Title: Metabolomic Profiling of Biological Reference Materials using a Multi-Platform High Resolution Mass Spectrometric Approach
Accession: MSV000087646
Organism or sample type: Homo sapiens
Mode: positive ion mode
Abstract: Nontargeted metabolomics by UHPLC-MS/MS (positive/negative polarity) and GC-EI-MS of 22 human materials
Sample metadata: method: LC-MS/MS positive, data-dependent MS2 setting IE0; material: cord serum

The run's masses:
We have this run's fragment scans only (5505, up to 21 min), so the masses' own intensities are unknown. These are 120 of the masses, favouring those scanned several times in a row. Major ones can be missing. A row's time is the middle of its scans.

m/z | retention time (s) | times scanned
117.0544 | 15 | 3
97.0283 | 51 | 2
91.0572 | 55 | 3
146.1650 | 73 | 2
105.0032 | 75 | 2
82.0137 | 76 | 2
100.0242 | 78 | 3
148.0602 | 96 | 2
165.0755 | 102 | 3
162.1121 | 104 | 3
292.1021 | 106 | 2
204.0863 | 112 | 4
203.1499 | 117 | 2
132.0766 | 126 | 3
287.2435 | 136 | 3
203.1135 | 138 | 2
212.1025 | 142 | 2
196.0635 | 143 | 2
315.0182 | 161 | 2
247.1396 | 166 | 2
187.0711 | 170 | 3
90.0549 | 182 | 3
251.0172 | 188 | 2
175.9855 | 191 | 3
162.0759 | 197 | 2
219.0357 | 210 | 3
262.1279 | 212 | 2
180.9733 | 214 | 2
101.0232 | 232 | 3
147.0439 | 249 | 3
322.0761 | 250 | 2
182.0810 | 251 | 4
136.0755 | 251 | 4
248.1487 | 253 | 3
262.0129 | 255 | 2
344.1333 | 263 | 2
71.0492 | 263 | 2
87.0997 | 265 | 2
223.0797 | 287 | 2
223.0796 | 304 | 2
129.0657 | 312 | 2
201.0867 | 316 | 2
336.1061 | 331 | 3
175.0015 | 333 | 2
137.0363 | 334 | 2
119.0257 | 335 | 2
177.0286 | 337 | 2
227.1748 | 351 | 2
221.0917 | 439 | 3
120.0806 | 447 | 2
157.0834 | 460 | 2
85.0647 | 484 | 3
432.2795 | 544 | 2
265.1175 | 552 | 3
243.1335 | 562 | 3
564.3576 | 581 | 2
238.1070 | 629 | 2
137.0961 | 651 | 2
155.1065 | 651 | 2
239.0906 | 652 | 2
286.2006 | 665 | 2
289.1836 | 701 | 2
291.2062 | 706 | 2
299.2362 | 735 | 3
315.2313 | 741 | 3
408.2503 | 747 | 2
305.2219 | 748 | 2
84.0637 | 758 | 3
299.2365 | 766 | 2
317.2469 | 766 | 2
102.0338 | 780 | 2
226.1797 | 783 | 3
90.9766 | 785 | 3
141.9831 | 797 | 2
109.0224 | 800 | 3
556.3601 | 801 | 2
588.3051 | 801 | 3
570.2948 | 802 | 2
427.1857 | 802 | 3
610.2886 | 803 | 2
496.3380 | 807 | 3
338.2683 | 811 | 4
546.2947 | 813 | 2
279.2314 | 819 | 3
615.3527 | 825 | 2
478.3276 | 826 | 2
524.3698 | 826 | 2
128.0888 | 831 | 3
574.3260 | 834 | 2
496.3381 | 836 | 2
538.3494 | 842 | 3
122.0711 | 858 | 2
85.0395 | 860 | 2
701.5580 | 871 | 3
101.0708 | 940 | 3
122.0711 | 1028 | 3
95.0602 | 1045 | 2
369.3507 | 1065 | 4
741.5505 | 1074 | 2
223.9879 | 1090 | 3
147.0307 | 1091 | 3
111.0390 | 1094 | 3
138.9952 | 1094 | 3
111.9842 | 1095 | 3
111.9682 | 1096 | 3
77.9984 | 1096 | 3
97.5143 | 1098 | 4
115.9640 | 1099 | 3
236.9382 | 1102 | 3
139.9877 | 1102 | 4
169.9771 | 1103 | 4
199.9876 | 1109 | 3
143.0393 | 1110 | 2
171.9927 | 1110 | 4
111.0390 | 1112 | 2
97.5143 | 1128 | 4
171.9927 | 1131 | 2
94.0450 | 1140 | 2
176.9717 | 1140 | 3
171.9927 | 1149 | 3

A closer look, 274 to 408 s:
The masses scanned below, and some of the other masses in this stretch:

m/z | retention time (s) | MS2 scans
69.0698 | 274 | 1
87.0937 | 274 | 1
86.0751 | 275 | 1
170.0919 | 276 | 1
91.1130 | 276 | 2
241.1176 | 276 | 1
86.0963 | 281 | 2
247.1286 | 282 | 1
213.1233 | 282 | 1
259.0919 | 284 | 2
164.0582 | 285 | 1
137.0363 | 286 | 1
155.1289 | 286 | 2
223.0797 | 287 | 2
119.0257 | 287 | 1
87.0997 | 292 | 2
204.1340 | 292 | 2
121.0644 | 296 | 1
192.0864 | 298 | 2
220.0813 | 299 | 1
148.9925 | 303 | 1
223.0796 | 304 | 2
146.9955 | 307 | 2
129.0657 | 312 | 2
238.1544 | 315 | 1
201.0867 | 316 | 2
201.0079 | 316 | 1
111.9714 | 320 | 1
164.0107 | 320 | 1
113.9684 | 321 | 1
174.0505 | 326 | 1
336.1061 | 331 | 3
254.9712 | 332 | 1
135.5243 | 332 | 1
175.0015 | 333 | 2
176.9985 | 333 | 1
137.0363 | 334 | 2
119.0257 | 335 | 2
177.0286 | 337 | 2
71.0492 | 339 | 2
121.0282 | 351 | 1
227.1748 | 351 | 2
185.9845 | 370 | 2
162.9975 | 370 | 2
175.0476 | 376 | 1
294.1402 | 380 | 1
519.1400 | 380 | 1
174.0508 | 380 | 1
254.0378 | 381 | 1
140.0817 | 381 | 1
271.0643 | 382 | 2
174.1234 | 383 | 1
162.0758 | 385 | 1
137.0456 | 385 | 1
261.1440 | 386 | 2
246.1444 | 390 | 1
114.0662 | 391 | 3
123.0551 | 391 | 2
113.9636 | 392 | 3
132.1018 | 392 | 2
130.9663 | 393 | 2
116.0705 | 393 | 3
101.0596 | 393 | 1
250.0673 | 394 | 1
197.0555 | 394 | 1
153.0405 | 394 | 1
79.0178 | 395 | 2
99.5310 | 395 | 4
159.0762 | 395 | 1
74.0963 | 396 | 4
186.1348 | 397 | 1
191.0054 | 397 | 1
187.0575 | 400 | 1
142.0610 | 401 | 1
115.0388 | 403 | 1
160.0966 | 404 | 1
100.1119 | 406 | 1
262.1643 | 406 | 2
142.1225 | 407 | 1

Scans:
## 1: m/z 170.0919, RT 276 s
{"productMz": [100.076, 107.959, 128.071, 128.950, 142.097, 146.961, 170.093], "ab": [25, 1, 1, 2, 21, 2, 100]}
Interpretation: Likely formula C7H11N3O2 ([M+H]+, ion C7H12N3O2+).
Annotated peaks: 170.093 C7H12N3O2+ precursor; 142.097 C6H12N3O+ (loss of CO); 128.071 C6H10NO2+ (loss of CH2N2); 100.076 C5H10NO+ (loss of C2H2N2O)

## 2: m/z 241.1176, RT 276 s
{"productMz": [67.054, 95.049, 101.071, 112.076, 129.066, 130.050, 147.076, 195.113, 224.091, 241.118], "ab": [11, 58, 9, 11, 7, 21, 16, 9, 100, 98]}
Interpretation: Tentatively CC=CC=CC(=O)NC(CCC(N)=O)C(=O)O or a related isomer (C11H16N2O4, [M+H]+). Likely class: Carboxylic acids and derivatives.
Chance of each structure for C11H16N2O4 [M+H]+: CC=CC=CC(=O)NC(CCC(N)=O)C(=O)O 0.18; NC(=O)CCC(NC(=O)C1CC=CC1)C(=O)O 0.04; none of these 0.78
Annotated peaks: 241.118 C11H17N2O4+ precursor; 224.091 C11H14NO4+ (loss of NH3); 195.113 C10H15N2O2+ (loss of CH2O2); 147.076 C5H11N2O3+ (loss of C6H6O); 130.050 C5H8NO3+; 129.066 C5H9N2O2+; 112.076 C6H10NO+; 101.071 C4H9N2O+; 95.049 C6H7O+; 67.054 C5H7+

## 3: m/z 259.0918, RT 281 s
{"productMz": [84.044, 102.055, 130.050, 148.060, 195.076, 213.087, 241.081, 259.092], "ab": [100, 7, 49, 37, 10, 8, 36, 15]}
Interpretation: Tentatively Glu-glu, NC(CCC(=O)O)C(=O)NC(CCC(=O)O)C(=O)O or a related isomer (C10H16N2O7, [M+H-H2O]+). Likely class: Carboxylic acids and derivatives.
Annotated peaks: 259.092 C10H15N2O6+ precursor; 241.081 C10H13N2O5+ (loss of H2O); 213.087 C9H13N2O4+ (loss of CH2O2); 195.076 C9H11N2O3+ (loss of CH2O2 + H2O); 148.060 C5H10NO4+; 130.050 C5H8NO3+; 102.055 C4H8NO2+; 84.044 C4H6NO+

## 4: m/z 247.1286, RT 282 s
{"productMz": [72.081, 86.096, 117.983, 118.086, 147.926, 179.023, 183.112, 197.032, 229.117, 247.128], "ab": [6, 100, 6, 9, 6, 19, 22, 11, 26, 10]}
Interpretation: Likely formula C10H18N2O5 ([M+H]+, ion C10H19N2O5+). Likely class: Carboxylic acids and derivatives.
Chance of each structure for C10H18N2O5 [M+H]+: Ile-Asp, CCC(C)C(N)C(=O)NC(CC(=O)O)C(=O)O 0.14; Leu-Asp, CC(C)CC(N)C(=O)NC(CC(=O)O)C(=O)O 0.12; Asp-Ile, CCC(C)C(NC(=O)C(N)CC(=O)O)C(=O)O 0.03; none of these 0.71
Annotated peaks: 247.128 C10H19N2O5+ precursor; 229.117 C10H17N2O4+ (loss of H2O); 183.112 C9H15N2O2+ (loss of CH2O2 + H2O); 118.086 C5H12NO2+; 86.096 C5H12N+; 72.081 C4H10N+

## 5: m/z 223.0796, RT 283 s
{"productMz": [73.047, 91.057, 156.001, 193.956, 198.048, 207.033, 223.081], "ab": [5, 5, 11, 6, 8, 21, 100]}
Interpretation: Reads as siloxane background ion.

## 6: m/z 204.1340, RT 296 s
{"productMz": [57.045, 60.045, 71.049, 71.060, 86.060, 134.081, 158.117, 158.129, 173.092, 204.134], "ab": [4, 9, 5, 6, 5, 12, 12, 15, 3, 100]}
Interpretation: Likely formula C8H17N3O3 ([M+H]+, ion C8H18N3O3+).
Chance of each structure for C8H17N3O3 [M+H]+: CN=C(NC)NCCCC(O)C(=O)O (in silico) 0.15; none of these 0.85
Annotated peaks: 204.134 C8H18N3O3+ precursor; 173.092 C7H13N2O3+ (loss of CH5N); 158.129 C7H16N3O+ (loss of CH2O2); 134.081 C5H12NO3+ (loss of C3H6N2); 86.060 C4H8NO+; 71.060 C3H7N2+; 71.049 C4H7O+; 60.045 C2H6NO+; 57.045 C2H5N2+

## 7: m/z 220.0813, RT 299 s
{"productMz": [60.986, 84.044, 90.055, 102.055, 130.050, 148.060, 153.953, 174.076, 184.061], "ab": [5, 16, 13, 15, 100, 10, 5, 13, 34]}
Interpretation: Likely formula C8H13NO6 ([M+H]+, ion C8H14NO6+). Likely class: Carboxylic acids and derivatives.
Chance of each structure for C8H13NO6 [M+H]+: N-lactoylglutamic acid, CC(O)C(=O)NC(CCC(=O)O)C(=O)O 0.49; none of these 0.51
Annotated peaks: 184.061 C8H10NO4+ (loss of 2 H2O); 174.076 C7H12NO4+ (loss of CH2O2); 148.060 C5H10NO4+ (loss of C3H4O2); 130.050 C5H8NO3+ (loss of C3H6O3); 102.055 C4H8NO2+; 90.055 C3H8NO2+; 84.044 C4H6NO+

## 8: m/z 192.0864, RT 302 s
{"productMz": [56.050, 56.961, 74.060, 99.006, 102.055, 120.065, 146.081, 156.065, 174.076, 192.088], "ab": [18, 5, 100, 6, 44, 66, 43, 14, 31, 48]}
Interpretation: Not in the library, but it fragments like 2 -(Butylamido)-4-hydroxybutanoic acid (CCCC(=O)NC(CCO)C(=O)O) offset by +1.9793 = +O -CH2. Ion C7H14NO5+, neutral C7H13NO5. Treat the relationship as a lead only.
Annotated peaks: 192.088 C7H14NO5+ precursor; 174.076 C7H12NO4+ (loss of H2O); 156.065 C7H10NO3+ (loss of 2 H2O); 146.081 C6H12NO3+ (loss of CH2O2); 120.065 C4H10NO3+ (loss of C3H4O2); 102.055 C4H8NO2+ (loss of C3H6O3); 74.060 C3H8NO+; 56.050 C3H6N+

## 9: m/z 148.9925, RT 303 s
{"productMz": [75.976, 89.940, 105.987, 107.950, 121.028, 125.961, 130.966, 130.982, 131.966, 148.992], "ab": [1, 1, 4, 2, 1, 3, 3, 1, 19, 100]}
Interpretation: Reads as inorganic or metal-containing ion.

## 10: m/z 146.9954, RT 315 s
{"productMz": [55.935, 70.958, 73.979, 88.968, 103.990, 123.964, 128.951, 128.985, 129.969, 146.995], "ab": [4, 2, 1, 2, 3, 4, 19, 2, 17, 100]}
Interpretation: Composition C4H4ClN2O2+; not identified further.

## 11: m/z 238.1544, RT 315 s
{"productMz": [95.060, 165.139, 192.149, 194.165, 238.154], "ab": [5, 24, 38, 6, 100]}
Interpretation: Likely formula C12H19N3O2 ([M+H]+, ion C12H20N3O2+). Likely class: Carboxylic acids and derivatives.
Annotated peaks: 238.154 C12H20N3O2+ precursor; 194.165 C11H20N3+ (loss of CO2); 192.149 C11H18N3+ (loss of CH2O2); 165.139 C10H17N2+ (loss of C2H3NO2); 95.060 C5H7N2+

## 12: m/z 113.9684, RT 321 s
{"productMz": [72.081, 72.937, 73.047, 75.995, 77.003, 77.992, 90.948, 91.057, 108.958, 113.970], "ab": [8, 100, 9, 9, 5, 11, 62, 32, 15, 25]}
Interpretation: Losses from the precursor: HCl to 77.992.

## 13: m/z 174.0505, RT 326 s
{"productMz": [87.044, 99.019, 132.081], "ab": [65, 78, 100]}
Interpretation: Ion formula probably C5H8N3O4+.
Annotated peaks: 99.019 C3H3N2O2+ (loss of C2H5NO2); 87.044 C4H7O2+ (loss of CHN3O2)

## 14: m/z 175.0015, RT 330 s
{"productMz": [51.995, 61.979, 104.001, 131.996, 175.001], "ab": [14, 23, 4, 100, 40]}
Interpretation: Tentatively Hypoxanthine, Oc1ncnc2nc[nH]c12 (C5H4N4O, [M+K]+). Another ion of the same compound would help confirm this.
Annotated peaks: 175.001 C5H4KN4O+ precursor; 131.996 C4H3KN3+ (loss of HNCO); 51.995 C3O+•

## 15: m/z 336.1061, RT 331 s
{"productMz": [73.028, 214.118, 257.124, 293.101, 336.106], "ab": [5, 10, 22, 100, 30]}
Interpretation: Losses from the precursor: HNCO to 293.101. By mass alone: 73.028 C3H5O2+.

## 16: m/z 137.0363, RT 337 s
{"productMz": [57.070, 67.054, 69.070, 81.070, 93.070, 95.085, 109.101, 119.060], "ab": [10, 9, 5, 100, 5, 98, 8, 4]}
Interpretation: Ion formula probably C6H10KO+. Another ion of the same compound would help confirm this.
Annotated peaks: 81.070 C6H9+ (loss of HKO); 69.070 C5H9+ (loss of CHKO); 67.054 C5H7+ (loss of CH3KO); 57.070 C4H9+ (loss of C2HKO)

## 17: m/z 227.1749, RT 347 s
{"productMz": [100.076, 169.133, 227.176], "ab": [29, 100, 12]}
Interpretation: Likely formula C12H22N2O2 ([M+H]+, ion C12H23N2O2+).
Annotated peaks: 227.176 C12H23N2O2+ precursor; 169.133 C9H17N2O+ (loss of C3H6O); 100.076 C5H10NO+

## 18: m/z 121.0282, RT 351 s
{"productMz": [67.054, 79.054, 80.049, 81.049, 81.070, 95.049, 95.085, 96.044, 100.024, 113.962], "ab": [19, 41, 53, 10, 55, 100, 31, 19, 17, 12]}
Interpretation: Ion formula probably C7H5O2+. Another ion of the same compound would help confirm this. Some main peaks are unassigned, so the spectrum may be mixed.

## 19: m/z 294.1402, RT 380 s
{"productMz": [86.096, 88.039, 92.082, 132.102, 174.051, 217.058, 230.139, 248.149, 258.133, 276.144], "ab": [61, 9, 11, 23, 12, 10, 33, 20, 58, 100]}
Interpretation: By mass alone: 88.039 C3H6NO2+, 86.096 C5H12N+. Possible markers: 86.096 (leucine or isoleucine immonium).

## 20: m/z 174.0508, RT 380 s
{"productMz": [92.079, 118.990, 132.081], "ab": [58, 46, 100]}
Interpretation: Ion formula probably C5H8N3O4+.

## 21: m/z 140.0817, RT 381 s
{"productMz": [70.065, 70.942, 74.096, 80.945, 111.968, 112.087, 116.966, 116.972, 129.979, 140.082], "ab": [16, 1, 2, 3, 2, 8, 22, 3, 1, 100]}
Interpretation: Likely formula C6H9N3O ([M+H]+, ion C6H10N3O+).

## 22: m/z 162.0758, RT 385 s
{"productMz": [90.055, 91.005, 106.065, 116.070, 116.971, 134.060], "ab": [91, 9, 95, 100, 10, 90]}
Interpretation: Composition C6H12NO4+; not identified further. Likely class: Carboxylic acids and derivatives.
Annotated peaks: 116.070 C5H10NO2+ (loss of CH2O2); 90.055 C3H8NO2+ (loss of C3H4O2)

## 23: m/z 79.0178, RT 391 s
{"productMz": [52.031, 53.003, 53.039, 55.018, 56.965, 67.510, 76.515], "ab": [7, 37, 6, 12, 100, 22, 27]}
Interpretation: Composition C5H3O+; not identified further. Another ion of the same compound would help confirm this.

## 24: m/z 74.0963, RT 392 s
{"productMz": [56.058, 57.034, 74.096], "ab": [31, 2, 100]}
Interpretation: Composition C4H12N+; not identified further.

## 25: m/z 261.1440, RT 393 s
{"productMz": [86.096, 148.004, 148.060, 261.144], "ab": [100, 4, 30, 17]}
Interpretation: [M+H]+ of C11H20N2O5; probably Leu-Glu, CC(C)CC(N)C(=O)NC(CCC(=O)O)C(=O)O or a near isomer. Likely class: Carboxylic acids and derivatives.
Annotated peaks: 261.144 C11H21N2O5+ precursor; 148.060 C5H10NO4+; 86.096 C5H12N+

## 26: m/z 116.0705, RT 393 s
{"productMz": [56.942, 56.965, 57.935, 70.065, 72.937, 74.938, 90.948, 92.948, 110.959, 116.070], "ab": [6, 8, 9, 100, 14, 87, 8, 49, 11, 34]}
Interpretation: Tentatively Proline, O=C(O)C1CCCN1 (C5H9NO2, [M+H]+). Some main peaks are unassigned, so the spectrum may be mixed.

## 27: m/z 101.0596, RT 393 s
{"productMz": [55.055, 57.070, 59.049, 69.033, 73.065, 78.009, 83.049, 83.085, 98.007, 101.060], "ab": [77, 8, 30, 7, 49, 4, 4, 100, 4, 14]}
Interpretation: Likely formula C5H8O2 ([M+H]+, ion C5H9O2+).
Chance of each structure for C5H8O2 [M+H]+: Methyl methacrylate, C=C(C)C(=O)OC 0.26; Tiglic acid, CC=C(C)C(=O)O 0.05; none of these 0.69
Annotated peaks: 101.060 C5H9O2+ precursor; 83.049 C5H7O+ (loss of H2O); 73.065 C4H9O+ (loss of CO); 69.033 C4H5O+ (loss of CH4O); 59.049 C3H7O+ (loss of C2H2O); 57.070 C4H9+ (loss of CO2); 55.055 C4H7+ (loss of CH2O2)

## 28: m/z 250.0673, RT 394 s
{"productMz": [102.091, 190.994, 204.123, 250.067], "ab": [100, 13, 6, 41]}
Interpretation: Losses from the precursor: C3H9N to 190.994. Tentative formulas, best first: C5H17NO8P+, score 0.12.

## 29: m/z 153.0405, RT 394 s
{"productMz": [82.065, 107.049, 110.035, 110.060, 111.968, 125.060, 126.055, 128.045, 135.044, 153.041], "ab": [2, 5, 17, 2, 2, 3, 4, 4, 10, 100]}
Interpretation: Likely formula C5H4N4O2 ([M+H]+, ion C5H5N4O2+).

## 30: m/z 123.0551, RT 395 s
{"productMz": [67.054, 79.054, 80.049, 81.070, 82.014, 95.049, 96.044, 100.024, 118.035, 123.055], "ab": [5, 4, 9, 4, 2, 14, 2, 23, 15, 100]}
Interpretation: Ion formula probably C6H7N2O+.

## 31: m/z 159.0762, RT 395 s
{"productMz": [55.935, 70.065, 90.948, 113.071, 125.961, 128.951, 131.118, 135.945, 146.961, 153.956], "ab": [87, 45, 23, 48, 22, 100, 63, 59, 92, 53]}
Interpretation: Reads as inorganic or metal-containing ion.

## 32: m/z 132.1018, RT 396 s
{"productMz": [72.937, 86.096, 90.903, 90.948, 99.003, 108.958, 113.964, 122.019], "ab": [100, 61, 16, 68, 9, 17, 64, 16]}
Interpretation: Composition C6H14NO2+; not identified further. Some main peaks are unassigned, so the spectrum may be mixed.

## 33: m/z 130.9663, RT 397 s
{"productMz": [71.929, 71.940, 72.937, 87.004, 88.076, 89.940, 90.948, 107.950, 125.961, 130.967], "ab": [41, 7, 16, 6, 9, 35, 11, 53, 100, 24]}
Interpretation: Reads as inorganic or metal-containing ion.

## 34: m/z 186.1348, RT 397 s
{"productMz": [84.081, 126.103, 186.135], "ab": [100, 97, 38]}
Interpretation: Ion formula probably C7H16N5O+.
Annotated peaks: 186.135 C7H16N5O+ precursor; 126.103 C6H12N3+ (loss of CH4N2O); 84.081 C5H10N+

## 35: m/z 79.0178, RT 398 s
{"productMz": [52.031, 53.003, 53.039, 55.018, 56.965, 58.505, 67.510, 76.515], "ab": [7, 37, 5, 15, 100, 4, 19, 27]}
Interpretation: Composition C5H3O+; not identified further. Another ion of the same compound would help confirm this.

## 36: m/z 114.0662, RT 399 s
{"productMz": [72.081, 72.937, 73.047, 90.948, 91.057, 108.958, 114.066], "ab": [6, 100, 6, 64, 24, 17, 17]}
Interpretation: Ion formula probably C4H8N3O+. The call may need more than this one scan. Some main peaks are unassigned, so the spectrum may be mixed.

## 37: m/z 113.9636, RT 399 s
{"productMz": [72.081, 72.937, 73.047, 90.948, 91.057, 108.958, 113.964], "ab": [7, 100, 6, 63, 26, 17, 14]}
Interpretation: Likely iron adduct ion: FeC2H4NO+.

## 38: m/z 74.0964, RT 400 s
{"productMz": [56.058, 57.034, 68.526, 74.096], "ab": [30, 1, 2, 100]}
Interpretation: Composition C4H12N+; not identified further.

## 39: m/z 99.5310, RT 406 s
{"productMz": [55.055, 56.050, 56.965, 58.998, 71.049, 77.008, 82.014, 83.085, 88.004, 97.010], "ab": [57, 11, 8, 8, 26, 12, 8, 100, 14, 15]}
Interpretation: Unassigned.

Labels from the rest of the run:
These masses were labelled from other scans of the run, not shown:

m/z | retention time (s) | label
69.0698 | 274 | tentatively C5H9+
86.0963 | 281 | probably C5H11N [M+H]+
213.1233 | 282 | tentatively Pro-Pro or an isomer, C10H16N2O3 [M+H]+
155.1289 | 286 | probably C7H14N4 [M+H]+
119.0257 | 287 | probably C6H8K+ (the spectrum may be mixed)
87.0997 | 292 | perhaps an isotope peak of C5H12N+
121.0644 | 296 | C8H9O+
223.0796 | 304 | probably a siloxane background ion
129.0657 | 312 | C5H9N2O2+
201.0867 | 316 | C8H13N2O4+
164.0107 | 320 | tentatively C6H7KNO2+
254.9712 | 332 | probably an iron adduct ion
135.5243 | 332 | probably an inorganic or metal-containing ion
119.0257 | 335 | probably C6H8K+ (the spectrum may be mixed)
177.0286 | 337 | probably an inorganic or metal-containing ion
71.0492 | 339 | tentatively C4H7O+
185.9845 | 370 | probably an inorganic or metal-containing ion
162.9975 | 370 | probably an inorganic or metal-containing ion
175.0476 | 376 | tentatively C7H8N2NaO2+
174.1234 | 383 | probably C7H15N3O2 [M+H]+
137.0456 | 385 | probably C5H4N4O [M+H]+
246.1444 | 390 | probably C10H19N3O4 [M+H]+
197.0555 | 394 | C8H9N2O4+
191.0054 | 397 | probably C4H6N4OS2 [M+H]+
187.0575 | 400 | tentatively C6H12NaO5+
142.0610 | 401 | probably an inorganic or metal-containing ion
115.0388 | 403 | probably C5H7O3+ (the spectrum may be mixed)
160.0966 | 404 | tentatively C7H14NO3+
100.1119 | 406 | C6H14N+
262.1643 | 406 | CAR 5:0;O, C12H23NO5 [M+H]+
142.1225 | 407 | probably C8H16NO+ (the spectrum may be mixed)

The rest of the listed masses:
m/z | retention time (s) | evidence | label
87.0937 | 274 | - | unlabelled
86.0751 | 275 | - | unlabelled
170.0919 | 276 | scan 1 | probably C7H11N3O2 [M+H]+
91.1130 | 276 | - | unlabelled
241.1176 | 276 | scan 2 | tentatively CC=CC=CC(=O)NC(CCC(N)=O)C(=O)O or an isomer, C11H16N2O4 [M+H]+
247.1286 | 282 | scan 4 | probably C10H18N2O5 [M+H]+
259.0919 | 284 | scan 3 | tentatively Glu-glu or an isomer, C10H16N2O7 [M+H-H2O]+
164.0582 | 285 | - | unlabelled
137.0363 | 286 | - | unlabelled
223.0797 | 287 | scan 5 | probably a siloxane background ion
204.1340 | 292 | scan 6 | probably C8H17N3O3 [M+H]+
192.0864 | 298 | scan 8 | C7H14NO5+
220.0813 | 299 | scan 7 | probably C8H13NO6 [M+H]+
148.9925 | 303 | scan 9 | probably an inorganic or metal-containing ion
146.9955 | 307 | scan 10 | probably C4H4ClN2O2+
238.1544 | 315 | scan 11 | probably C12H19N3O2 [M+H]+
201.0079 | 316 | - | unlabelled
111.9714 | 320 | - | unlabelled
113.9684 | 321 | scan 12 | unlabelled
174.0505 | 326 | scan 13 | tentatively C5H8N3O4+
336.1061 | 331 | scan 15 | unlabelled
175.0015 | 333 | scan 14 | tentatively Hypoxanthine, C5H4N4O [M+K]+
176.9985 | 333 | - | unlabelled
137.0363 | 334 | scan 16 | tentatively C6H10KO+
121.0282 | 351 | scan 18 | tentatively C7H5O2+ (the spectrum may be mixed)
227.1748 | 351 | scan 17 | probably C12H22N2O2 [M+H]+
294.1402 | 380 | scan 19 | unlabelled
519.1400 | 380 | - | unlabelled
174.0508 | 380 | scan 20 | tentatively C5H8N3O4+
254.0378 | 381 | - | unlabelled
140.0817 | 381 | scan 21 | probably C6H9N3O [M+H]+
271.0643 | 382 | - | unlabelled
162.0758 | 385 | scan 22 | C6H12NO4+
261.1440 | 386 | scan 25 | likely Leu-Glu or an isomer, C11H20N2O5 [M+H]+
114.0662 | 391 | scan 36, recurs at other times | tentatively C4H8N3O+ (the spectrum may be mixed) (perhaps background, or a peak's tail)
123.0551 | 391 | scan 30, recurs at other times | tentatively C6H7N2O+ (perhaps background, or a peak's tail)
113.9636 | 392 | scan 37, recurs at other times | probably an iron adduct ion (perhaps background, or a peak's tail)
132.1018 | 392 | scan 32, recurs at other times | probably C6H14NO2+ (the spectrum may be mixed) (perhaps background, or a peak's tail)
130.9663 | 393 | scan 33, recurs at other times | probably an inorganic or metal-containing ion (perhaps background, or a peak's tail)
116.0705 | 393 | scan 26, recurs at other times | tentatively Proline, C5H9NO2 [M+H]+ (the spectrum may be mixed) (perhaps background, or a peak's tail)
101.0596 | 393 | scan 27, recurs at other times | probably C5H8O2 [M+H]+ (perhaps background, or a peak's tail)
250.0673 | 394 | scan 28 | unlabelled
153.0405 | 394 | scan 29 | probably C5H4N4O2 [M+H]+
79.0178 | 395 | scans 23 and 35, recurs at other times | probably C5H3O+ (perhaps background, or a peak's tail)
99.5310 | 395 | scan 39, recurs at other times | unlabelled (perhaps background, or a peak's tail)
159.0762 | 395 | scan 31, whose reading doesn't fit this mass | unlabelled
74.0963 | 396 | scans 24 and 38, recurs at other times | probably C4H12N+ (perhaps background, or a peak's tail)
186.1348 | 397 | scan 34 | tentatively C7H16N5O+